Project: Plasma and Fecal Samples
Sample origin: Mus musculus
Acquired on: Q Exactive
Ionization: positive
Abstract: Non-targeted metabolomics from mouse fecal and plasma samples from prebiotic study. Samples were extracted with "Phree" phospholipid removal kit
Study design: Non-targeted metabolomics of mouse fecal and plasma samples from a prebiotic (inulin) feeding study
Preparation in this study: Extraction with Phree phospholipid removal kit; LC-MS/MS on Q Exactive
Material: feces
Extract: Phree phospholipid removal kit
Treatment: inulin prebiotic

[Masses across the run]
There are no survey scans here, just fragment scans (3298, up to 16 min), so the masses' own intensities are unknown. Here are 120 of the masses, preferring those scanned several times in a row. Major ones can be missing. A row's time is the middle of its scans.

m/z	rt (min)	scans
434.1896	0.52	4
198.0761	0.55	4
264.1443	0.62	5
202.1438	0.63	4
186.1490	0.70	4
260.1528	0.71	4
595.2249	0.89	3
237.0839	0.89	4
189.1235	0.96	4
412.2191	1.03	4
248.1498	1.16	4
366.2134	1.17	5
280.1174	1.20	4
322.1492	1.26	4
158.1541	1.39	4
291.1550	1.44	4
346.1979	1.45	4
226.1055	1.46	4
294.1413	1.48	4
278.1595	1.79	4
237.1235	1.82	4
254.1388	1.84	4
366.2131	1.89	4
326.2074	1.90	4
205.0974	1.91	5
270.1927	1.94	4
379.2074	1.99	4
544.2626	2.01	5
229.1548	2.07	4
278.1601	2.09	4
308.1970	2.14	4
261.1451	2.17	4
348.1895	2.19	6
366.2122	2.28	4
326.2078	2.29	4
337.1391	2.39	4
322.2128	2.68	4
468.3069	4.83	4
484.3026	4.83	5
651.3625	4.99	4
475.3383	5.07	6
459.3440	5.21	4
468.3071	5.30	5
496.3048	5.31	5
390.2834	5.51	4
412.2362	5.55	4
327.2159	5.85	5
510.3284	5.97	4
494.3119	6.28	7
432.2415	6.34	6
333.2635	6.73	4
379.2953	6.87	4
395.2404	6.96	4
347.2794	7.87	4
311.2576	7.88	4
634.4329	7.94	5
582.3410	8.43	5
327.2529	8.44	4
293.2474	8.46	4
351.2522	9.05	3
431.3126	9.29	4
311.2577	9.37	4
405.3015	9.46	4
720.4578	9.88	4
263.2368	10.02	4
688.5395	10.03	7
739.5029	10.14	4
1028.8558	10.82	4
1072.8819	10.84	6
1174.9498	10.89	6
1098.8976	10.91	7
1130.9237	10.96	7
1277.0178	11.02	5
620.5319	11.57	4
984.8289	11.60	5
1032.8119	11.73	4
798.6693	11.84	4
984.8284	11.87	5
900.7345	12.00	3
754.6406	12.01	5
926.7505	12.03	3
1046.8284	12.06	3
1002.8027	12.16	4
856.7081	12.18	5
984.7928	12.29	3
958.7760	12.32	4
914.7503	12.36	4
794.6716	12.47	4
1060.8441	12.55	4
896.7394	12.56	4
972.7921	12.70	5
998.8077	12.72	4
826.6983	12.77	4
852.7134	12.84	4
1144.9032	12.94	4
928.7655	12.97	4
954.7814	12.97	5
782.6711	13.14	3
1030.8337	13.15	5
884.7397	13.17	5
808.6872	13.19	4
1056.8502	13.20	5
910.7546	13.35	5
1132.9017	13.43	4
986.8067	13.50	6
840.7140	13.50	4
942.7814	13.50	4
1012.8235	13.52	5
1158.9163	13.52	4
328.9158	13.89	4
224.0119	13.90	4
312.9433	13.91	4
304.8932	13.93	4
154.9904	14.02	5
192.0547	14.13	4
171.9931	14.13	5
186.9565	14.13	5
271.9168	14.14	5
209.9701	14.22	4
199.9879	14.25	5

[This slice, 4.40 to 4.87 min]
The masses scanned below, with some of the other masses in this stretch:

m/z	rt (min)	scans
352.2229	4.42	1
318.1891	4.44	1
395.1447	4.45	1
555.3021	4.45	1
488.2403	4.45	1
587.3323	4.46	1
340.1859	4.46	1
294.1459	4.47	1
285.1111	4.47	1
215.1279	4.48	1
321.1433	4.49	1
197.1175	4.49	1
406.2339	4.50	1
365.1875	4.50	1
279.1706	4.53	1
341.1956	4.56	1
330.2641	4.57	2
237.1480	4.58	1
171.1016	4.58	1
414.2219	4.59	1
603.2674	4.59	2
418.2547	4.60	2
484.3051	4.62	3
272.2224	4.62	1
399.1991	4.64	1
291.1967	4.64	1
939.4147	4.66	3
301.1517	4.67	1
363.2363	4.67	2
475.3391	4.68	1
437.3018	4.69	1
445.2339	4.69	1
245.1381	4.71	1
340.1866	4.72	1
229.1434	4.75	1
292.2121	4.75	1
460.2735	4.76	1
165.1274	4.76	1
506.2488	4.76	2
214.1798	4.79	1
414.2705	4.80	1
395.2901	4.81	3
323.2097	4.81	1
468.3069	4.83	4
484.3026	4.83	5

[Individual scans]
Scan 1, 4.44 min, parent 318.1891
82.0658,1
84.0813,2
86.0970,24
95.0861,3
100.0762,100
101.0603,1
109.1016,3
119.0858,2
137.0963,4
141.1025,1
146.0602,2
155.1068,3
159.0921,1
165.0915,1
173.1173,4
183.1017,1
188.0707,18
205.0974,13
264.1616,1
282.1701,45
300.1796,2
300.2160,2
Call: Low-mass fragments fit 100.0762 C5H10NO+, 86.0970 C5H12N+. Possible markers: 86.0970 (leucine or isoleucine immonium).

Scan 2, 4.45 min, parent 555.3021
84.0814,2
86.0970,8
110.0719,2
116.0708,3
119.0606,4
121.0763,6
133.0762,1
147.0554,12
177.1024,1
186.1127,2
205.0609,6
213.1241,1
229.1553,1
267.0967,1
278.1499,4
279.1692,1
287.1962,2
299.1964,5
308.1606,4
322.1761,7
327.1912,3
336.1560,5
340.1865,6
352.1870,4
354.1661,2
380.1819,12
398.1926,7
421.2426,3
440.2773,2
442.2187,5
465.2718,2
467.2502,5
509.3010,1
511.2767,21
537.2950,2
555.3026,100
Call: Candidate ion formulas, none certain: C26H43N4O9+, score 0.36. Low-mass fragments fit 133.0762 C8H9N2+, 121.0763 C7H9N2+, 119.0606 C7H7N2+, 116.0708 C5H10NO2+, 86.0970 C5H12N+, 84.0814 C5H10N+. Possible markers: 86.0970 (leucine or isoleucine immonium).

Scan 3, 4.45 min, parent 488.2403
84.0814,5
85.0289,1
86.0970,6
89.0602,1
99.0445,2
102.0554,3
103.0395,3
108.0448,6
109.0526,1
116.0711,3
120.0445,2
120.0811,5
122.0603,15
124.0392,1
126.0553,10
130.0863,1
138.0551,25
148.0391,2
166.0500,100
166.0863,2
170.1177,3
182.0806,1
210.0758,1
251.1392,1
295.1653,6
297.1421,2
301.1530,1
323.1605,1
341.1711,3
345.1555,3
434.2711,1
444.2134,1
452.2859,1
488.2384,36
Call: Low-mass fragments fit 138.0551 C7H8NO2+, 126.0553 C6H8NO2+, 122.0603 C7H8NO+, 108.0448 C6H6NO+, 86.0970 C5H12N+, 84.0814 C5H10N+.

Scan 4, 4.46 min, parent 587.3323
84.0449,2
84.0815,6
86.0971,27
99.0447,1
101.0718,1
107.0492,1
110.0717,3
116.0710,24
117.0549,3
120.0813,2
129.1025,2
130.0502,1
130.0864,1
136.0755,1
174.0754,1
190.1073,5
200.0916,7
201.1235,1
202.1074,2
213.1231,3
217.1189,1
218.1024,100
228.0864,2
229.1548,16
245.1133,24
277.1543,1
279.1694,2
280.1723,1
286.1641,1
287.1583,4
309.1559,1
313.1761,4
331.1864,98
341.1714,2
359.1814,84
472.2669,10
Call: Candidate ion formulas, none certain: C32H47N2O8+, score 0.34. Low-mass fragments fit 116.0710 C5H10NO2+, 86.0971 C5H12N+, 84.0815 C5H10N+. Possible markers: 86.0971 (leucine or isoleucine immonium).

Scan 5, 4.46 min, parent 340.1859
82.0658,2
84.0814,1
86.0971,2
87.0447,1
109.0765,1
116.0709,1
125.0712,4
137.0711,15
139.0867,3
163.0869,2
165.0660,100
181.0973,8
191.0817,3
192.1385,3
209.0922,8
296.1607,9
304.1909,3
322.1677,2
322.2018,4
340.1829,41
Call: C16H26N3O5+; most likely C16H25N3O5 as [M+H]+. No structure assigned. This ion alone may not settle the call.
Peak formulas, by exact mass:
  296.1607 C14H22N3O4+ (loss of C2H4O)
  209.0922 C10H13N2O3+ (loss of C6H13NO2)
  181.0973 C9H13N2O2+ (loss of C7H13NO3)
  165.0660 C8H9N2O2+ (loss of C8H17NO3)
  137.0711 C7H9N2O+

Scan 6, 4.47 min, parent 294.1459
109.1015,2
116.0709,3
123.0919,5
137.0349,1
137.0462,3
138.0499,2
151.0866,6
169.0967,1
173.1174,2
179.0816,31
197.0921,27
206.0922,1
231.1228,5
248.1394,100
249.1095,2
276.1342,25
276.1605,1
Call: Candidate ion formulas, none certain: C14H20N3O4+, score 0.69. If right, neutral C14H19N3O4, [M+H]+. Under C14H20N3O4+: fragments: 276.1342 C14H18N3O3+, 248.1394 C13H18N3O2+, 197.0921 C9H13N2O3+, 179.0816 C9H11N2O2+, 151.0866 C8H11N2O+, 123.0919 C7H11N2+.

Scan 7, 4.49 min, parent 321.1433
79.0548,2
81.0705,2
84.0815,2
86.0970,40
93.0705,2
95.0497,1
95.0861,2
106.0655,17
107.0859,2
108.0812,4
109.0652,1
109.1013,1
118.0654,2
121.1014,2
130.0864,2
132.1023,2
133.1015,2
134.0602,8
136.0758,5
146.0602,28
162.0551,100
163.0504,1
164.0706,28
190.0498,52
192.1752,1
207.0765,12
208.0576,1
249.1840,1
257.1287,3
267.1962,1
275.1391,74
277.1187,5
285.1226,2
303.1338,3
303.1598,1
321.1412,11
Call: C16H21N2O5+; most likely C16H20N2O5 as [M+H]+. No structure assigned. This scan alone may not settle the call.
Peak formulas, by exact mass:
  321.1412 C16H21N2O5+ precursor
  277.1187 C14H17N2O4+ (loss of C2H4O)
  275.1391 C15H19N2O3+ (loss of CH2O2)
  207.0765 C10H11N2O3+ (loss of C6H10O2)
  190.0498 C10H8NO3+ (loss of C6H13NO2)
  164.0706 C9H10NO2+ (loss of C7H11NO3)
  162.0551 C9H8NO2+ (loss of C7H13NO3)
  146.0602 C9H8NO+ (loss of C7H13NO4)
  136.0758 C8H10NO+ (loss of C8H11NO4)
  134.0602 C8H8NO+ (loss of C8H13NO4)
  108.0812 C7H10N+
  106.0655 C7H8N+
  86.0970 C5H12N+

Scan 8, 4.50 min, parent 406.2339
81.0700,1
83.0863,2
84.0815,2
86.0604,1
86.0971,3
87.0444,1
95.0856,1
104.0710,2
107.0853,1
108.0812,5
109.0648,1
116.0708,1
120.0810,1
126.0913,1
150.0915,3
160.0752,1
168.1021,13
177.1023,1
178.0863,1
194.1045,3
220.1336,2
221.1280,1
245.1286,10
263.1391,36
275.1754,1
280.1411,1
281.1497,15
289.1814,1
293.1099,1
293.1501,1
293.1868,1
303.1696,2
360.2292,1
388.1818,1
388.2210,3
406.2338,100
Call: Candidate ion formulas, none certain: C21H32N3O5+, score 0.88. If right, neutral C21H31N3O5, [M+H]+. Under C21H32N3O5+: assigned product ions: 303.1696 C17H23N2O3+, 281.1497 C14H21N2O4+, 263.1391 C14H19N2O3+, 245.1286 C14H17N2O2+, 220.1336 C13H18NO2+, 168.1021 C9H14NO2+, 150.0915 C9H12NO+, 126.0913 C7H12NO+, 116.0708 C5H10NO2+, 108.0812 C7H10N+, 104.0710 C4H10NO2+, 86.0971 C5H12N+, 84.0815 C5H10N+, 83.0863 C6H11+.

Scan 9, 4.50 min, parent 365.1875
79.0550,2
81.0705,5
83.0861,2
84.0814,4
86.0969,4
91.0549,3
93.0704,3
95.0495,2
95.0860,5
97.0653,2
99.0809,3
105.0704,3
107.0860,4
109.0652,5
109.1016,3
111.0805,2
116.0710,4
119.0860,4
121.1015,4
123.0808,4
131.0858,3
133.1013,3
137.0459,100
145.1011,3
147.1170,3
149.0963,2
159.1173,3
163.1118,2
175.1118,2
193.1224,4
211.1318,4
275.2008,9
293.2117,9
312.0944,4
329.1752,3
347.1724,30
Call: Low-mass fragments fit 137.0459 C5H5N4O+, 81.0705 C6H9+.

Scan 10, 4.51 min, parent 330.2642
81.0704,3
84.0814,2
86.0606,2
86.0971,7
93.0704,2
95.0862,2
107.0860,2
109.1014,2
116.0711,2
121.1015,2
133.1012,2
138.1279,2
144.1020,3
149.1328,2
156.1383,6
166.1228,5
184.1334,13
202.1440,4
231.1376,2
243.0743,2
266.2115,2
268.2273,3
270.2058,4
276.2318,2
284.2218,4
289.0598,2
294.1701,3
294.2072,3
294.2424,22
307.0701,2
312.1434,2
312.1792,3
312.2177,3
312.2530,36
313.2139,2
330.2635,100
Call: C18H36NO4+; most likely C18H35NO4 as [M+H]+. No structure assigned.
Peak formulas, by exact mass:
  330.2635 C18H36NO4+ precursor
  312.2530 C18H34NO3+ (loss of H2O)
  294.2424 C18H32NO2+ (loss of 2 H2O)
  284.2218 C16H30NO3+ (loss of C2H6O)
  276.2318 C18H30NO+ (loss of 3 H2O)
  270.2058 C15H28NO3+ (loss of C3H8O)
  268.2273 C16H30NO2+ (loss of C2H6O2)
  266.2115 C16H28NO2+
  202.1440 C10H20NO3+ (loss of C8H16O)
  184.1334 C10H18NO2+ (loss of C8H18O2)
  166.1228 C10H16NO+
  156.1383 C9H18NO+ (loss of C9H18O3)
  149.1328 C11H17+
  144.1020 C7H14NO2+ (loss of C11H22O2)
  138.1279 C9H16N+ (loss of C9H20O4)
  133.1012 C10H13+
  121.1015 C9H13+
  116.0711 C5H10NO2+
  109.1014 C8H13+
  107.0860 C8H11+
  95.0862 C7H11+
  93.0704 C7H9+
  86.0971 C5H12N+
  86.0606 C4H8NO+
  84.0814 C5H10N+
  81.0704 C6H9+

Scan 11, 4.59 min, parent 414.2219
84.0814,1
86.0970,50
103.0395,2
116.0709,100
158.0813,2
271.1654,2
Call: C19H32N3O7+; most likely C19H31N3O7 as [M+H]+. No structure assigned.
Peak formulas, by exact mass:
  116.0709 C5H10NO2+
  86.0970 C5H12N+

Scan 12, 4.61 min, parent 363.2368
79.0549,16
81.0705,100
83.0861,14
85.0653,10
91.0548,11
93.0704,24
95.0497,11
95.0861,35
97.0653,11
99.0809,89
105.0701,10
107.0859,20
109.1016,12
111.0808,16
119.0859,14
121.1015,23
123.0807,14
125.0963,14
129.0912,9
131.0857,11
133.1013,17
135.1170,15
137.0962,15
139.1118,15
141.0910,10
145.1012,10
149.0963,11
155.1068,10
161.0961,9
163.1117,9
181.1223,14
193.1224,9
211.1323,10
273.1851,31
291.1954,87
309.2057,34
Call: C18H35O7+; most likely C18H34O7 as [M+H]+. No structure assigned.
Peak formulas, by exact mass:
  309.2057 C18H29O4+ (loss of 3 H2O)
  291.1954 C18H27O3+
  273.1851 C18H25O2+
  193.1224 C12H17O2+
  181.1223 C11H17O2+
  163.1117 C11H15O+
  161.0961 C11H13O+
  155.1068 C9H15O2+
  149.0963 C10H13O+
  145.1012 C11H13+
  141.0910 C8H13O2+
  139.1118 C9H15O+
  137.0962 C9H13O+
  135.1170 C10H15+
  133.1013 C10H13+
  131.0857 C10H11+
  129.0912 C7H13O2+
  125.0963 C8H13O+
  123.0807 C8H11O+
  121.1015 C9H13+
  119.0859 C9H11+
  111.0808 C7H11O+
  109.1016 C8H13+
  107.0859 C8H11+
  105.0701 C8H9+
  99.0809 C6H11O+
  97.0653 C6H9O+
  95.0861 C7H11+
  95.0497 C6H7O+
  93.0704 C7H9+
  91.0548 C7H7+
  85.0653 C5H9O+
  83.0861 C6H11+
  81.0705 C6H9+
  79.0549 C6H7+

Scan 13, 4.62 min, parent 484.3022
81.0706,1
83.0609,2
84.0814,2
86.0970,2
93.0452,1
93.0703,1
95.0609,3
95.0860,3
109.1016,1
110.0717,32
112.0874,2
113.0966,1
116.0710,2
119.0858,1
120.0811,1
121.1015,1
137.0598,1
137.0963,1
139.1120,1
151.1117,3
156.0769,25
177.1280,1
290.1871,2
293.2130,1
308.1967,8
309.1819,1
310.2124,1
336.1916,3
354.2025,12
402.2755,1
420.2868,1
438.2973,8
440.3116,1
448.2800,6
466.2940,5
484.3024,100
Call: Best ion formula, uncertain: C24H42N3O7+. This ion alone may not settle the call.
Peak formulas, by exact mass:
  484.3024 C24H42N3O7+ precursor
  448.2800 C24H38N3O5+ (loss of 2 H2O)
  438.2973 C23H40N3O5+ (loss of CH2O2)
  402.2755 C23H36N3O3+
  354.2025 C17H28N3O5+ (loss of C7H14O2)
  336.1916 C17H26N3O4+ (loss of C7H16O3)
  308.1967 C16H26N3O3+ (loss of C8H16O4)
  290.1871 C16H24N3O2+ (loss of C8H18O5)
  156.0769 C6H10N3O2+
  151.1117 C10H15O+
  120.0811 C8H10N+
  116.0710 C5H10NO2+
  112.0874 C5H10N3+
  110.0717 C5H8N3+
  95.0860 C7H11+
  95.0609 C5H7N2+
  86.0970 C5H12N+
  84.0814 C5H10N+
  83.0609 C4H7N2+

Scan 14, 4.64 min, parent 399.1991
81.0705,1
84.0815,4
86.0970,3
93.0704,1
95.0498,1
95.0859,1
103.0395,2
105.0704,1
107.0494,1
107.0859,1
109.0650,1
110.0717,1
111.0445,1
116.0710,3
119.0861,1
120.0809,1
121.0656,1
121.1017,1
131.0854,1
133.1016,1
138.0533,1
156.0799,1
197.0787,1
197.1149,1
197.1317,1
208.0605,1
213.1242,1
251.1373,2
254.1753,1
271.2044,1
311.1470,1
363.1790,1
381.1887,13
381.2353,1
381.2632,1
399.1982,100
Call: Precursor loses H2O to 381.1887. Low-mass fragments fit 133.1016 C10H13+, 131.0854 C10H11+, 121.1017 C9H13+, 121.0656 C8H9O+, 120.0809 C8H10N+, 119.0861 C9H11+, 116.0710 C5H10NO2+, 111.0445 C6H7O2+, 109.0650 C7H9O+, 107.0494 C7H7O+, 103.0395 C4H7O3+, 95.0859 C7H11+, 93.0704 C7H9+, 86.0970 C5H12N+, 84.0815 C5H10N+, 81.0705 C6H9+. Possible markers: 86.0970 (leucine or isoleucine immonium), 84.0815 (lysine or pipecolate immonium).

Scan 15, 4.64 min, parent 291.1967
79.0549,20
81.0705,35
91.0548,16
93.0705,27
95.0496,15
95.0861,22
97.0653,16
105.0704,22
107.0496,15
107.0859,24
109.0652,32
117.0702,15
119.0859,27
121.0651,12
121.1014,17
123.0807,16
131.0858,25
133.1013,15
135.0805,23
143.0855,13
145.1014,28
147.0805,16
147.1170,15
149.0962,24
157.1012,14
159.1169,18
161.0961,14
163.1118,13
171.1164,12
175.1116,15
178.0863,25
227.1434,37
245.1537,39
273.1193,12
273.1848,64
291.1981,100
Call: Level 3: related to the [M+H]+ ion of 8-[3-oxo-2-[(E)-pent-2-enyl]cyclopenten-1-yl]octanoic acid, CCC=CCC1=C(CCCCCCCC(=O)O)CCC1=O, with -H2 (-2.0157 Da). Ion C18H27O3+, neutral C18H26O3. The scaffold is a hypothesis.
Peak formulas, by exact mass:
  291.1981 C18H27O3+ precursor
  273.1848 C18H25O2+ (loss of H2O)
  175.1116 C12H15O+ (loss of C6H12O2)
  171.1164 C13H15+ (loss of C5H12O3)
  163.1118 C11H15O+ (loss of C7H12O2)
  161.0961 C11H13O+ (loss of C7H14O2)
  159.1169 C12H15+ (loss of C6H12O3)
  157.1012 C12H13+ (loss of C6H14O3)
  149.0962 C10H13O+ (loss of C8H14O2)
  147.1170 C11H15+ (loss of C7H12O3)
  147.0805 C10H11O+ (loss of C8H16O2)
  145.1014 C11H13+ (loss of C7H14O3)
  143.0855 C11H11+ (loss of C7H16O3)
  135.0805 C9H11O+ (loss of C9H16O2)
  133.1013 C10H13+ (loss of C8H14O3)
  131.0858 C10H11+ (loss of C8H16O3)
  123.0807 C8H11O+ (loss of C10H16O2)
  121.1014 C9H13+ (loss of C9H14O3)
  121.0651 C8H9O+ (loss of C10H18O2)
  119.0859 C9H11+ (loss of C9H16O3)
  117.0702 C9H9+ (loss of C9H18O3)
  109.0652 C7H9O+ (loss of C11H18O2)
  107.0859 C8H11+ (loss of C10H16O3)
  107.0496 C7H7O+ (loss of C11H20O2)
  105.0704 C8H9+ (loss of C10H18O3)
  97.0653 C6H9O+ (loss of C12H18O2)
  95.0861 C7H11+ (loss of C11H16O3)
  95.0496 C6H7O+ (loss of C12H20O2)
  93.0705 C7H9+ (loss of C11H18O3)
  91.0548 C7H7+
  81.0705 C6H9+
  79.0549 C6H7+

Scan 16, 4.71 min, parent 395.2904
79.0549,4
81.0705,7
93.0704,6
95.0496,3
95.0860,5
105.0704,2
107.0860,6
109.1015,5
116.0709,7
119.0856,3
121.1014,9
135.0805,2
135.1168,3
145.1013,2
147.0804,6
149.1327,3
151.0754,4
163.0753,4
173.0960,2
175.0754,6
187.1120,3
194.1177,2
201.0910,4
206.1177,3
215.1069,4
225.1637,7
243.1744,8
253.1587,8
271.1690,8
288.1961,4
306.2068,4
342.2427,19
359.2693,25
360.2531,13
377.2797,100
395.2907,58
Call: C22H39N2O4+; most likely C22H38N2O4 as [M+H]+. No structure assigned.
Peak formulas, by exact mass:
  395.2907 C22H39N2O4+ precursor
  377.2797 C22H37N2O3+ (loss of H2O)
  360.2531 C22H34NO3+ (loss of H2O + NH3)
  359.2693 C22H35N2O2+ (loss of 2 H2O)
  342.2427 C22H32NO2+ (loss of 2 H2O + NH3)
  215.1069 C14H15O2+
  175.0754 C11H11O2+
  163.0753 C10H11O2+
  147.0804 C10H11O+
  121.1014 C9H13+
  116.0709 C5H10NO2+
  109.1015 C8H13+
  107.0860 C8H11+
  95.0860 C7H11+
  93.0704 C7H9+
  81.0705 C6H9+
  79.0549 C6H7+

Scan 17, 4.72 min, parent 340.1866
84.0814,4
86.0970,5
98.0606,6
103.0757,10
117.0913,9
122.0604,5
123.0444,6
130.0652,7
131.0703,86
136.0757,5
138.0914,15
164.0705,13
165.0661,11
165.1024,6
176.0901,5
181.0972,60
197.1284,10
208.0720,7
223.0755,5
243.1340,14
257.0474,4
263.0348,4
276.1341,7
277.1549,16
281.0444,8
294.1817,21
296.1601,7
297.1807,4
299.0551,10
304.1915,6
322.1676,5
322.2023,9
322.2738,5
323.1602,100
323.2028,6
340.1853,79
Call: C16H26N3O5+; most likely C16H25N3O5 as [M+H]+. No structure assigned.
Peak formulas, by exact mass:
  340.1853 C16H26N3O5+ precursor
  323.1602 C16H23N2O5+ (loss of NH3)
  297.1807 C15H25N2O4+ (loss of HNCO)
  296.1601 C14H22N3O4+ (loss of C2H4O)
  294.1817 C15H24N3O3+ (loss of CH2O2)
  277.1549 C15H21N2O3+ (loss of CH5NO2)
  276.1341 C14H18N3O3+
  243.1340 C11H19N2O4+ (loss of C5H7NO)
  208.0720 C9H10N3O3+ (loss of C7H16O2)
  197.1284 C10H17N2O2+ (loss of C6H9NO3)
  181.0972 C9H13N2O2+ (loss of C7H13NO3)
  165.1024 C9H13N2O+ (loss of C7H13NO4)
  165.0661 C8H9N2O2+ (loss of C8H17NO3)
  164.0705 C9H10NO2+ (loss of C7H16N2O3)
  138.0914 C8H12NO+
  136.0757 C8H10NO+
  131.0703 C6H11O3+
  130.0652 C9H8N+
  123.0444 C7H7O2+
  122.0604 C7H8NO+
  117.0913 C6H13O2+
  103.0757 C5H11O2+
  98.0606 C5H8NO+
  86.0970 C5H12N+
  84.0814 C5H10N+

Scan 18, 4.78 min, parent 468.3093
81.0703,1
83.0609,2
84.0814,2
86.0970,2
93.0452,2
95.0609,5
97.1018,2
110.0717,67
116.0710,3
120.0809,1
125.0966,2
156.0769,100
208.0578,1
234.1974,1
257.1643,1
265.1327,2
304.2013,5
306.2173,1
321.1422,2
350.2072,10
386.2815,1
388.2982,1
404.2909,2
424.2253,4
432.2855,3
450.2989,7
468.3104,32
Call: C24H42N3O6+; most likely C24H41N3O6 as [M+H]+. No structure assigned.
Peak formulas, by exact mass:
  468.3104 C24H42N3O6+ precursor
  350.2072 C18H28N3O4+ (loss of C6H14O2)
  304.2013 C17H26N3O2+ (loss of C7H16O4)
  156.0769 C6H10N3O2+
  110.0717 C5H8N3+
  95.0609 C5H7N2+

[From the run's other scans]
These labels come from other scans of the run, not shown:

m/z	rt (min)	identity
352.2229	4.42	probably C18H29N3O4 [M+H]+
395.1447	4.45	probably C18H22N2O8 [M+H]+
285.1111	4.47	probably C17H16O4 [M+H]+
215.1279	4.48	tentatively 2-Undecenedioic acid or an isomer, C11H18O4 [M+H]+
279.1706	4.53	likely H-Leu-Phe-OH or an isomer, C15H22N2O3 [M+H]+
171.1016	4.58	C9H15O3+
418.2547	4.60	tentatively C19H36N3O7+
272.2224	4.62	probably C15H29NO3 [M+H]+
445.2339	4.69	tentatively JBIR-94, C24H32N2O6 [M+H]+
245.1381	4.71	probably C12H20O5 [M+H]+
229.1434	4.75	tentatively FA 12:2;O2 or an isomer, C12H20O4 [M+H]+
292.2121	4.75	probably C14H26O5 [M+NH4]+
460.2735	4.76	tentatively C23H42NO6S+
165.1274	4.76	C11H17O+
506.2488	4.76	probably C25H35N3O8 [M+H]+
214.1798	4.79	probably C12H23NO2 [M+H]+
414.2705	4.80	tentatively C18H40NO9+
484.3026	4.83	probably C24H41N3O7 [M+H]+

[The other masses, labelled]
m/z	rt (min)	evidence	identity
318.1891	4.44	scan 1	unassigned
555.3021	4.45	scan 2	unassigned
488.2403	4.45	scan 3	unassigned
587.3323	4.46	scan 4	unassigned
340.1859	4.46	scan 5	probably C16H25N3O5 [M+H]+
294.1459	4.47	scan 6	unassigned
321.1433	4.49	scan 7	probably C16H20N2O5 [M+H]+
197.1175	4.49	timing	probably [M+H-H2O]+ of the molecule that gives 215.1279 (tentatively 2-Undecenedioic acid or an isomer)
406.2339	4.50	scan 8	unassigned
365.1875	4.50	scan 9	unassigned
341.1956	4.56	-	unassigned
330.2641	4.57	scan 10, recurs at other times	probably C18H35NO4 [M+H]+ (perhaps background, or a peak's tail)
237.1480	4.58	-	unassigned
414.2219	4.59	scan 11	probably C19H31N3O7 [M+H]+
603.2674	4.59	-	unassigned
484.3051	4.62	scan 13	tentatively C24H42N3O7+
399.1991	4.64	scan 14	unassigned
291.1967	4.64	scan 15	probably C18H26O3 [M+H]+
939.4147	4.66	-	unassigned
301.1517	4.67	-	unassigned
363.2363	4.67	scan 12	probably C18H34O7 [M+H]+
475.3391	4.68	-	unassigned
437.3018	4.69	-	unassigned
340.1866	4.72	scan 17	probably C16H25N3O5 [M+H]+
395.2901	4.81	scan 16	probably C22H38N2O4 [M+H]+
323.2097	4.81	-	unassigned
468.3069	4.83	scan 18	probably C24H41N3O6 [M+H]+

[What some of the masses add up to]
- At 4.48 min, 2 masses probably come from one molecule, tentatively 2-Undecenedioic acid or an isomer (C11H18O4): 215.1279 [M+H]+ and 197.1175 [M+H-H2O]+.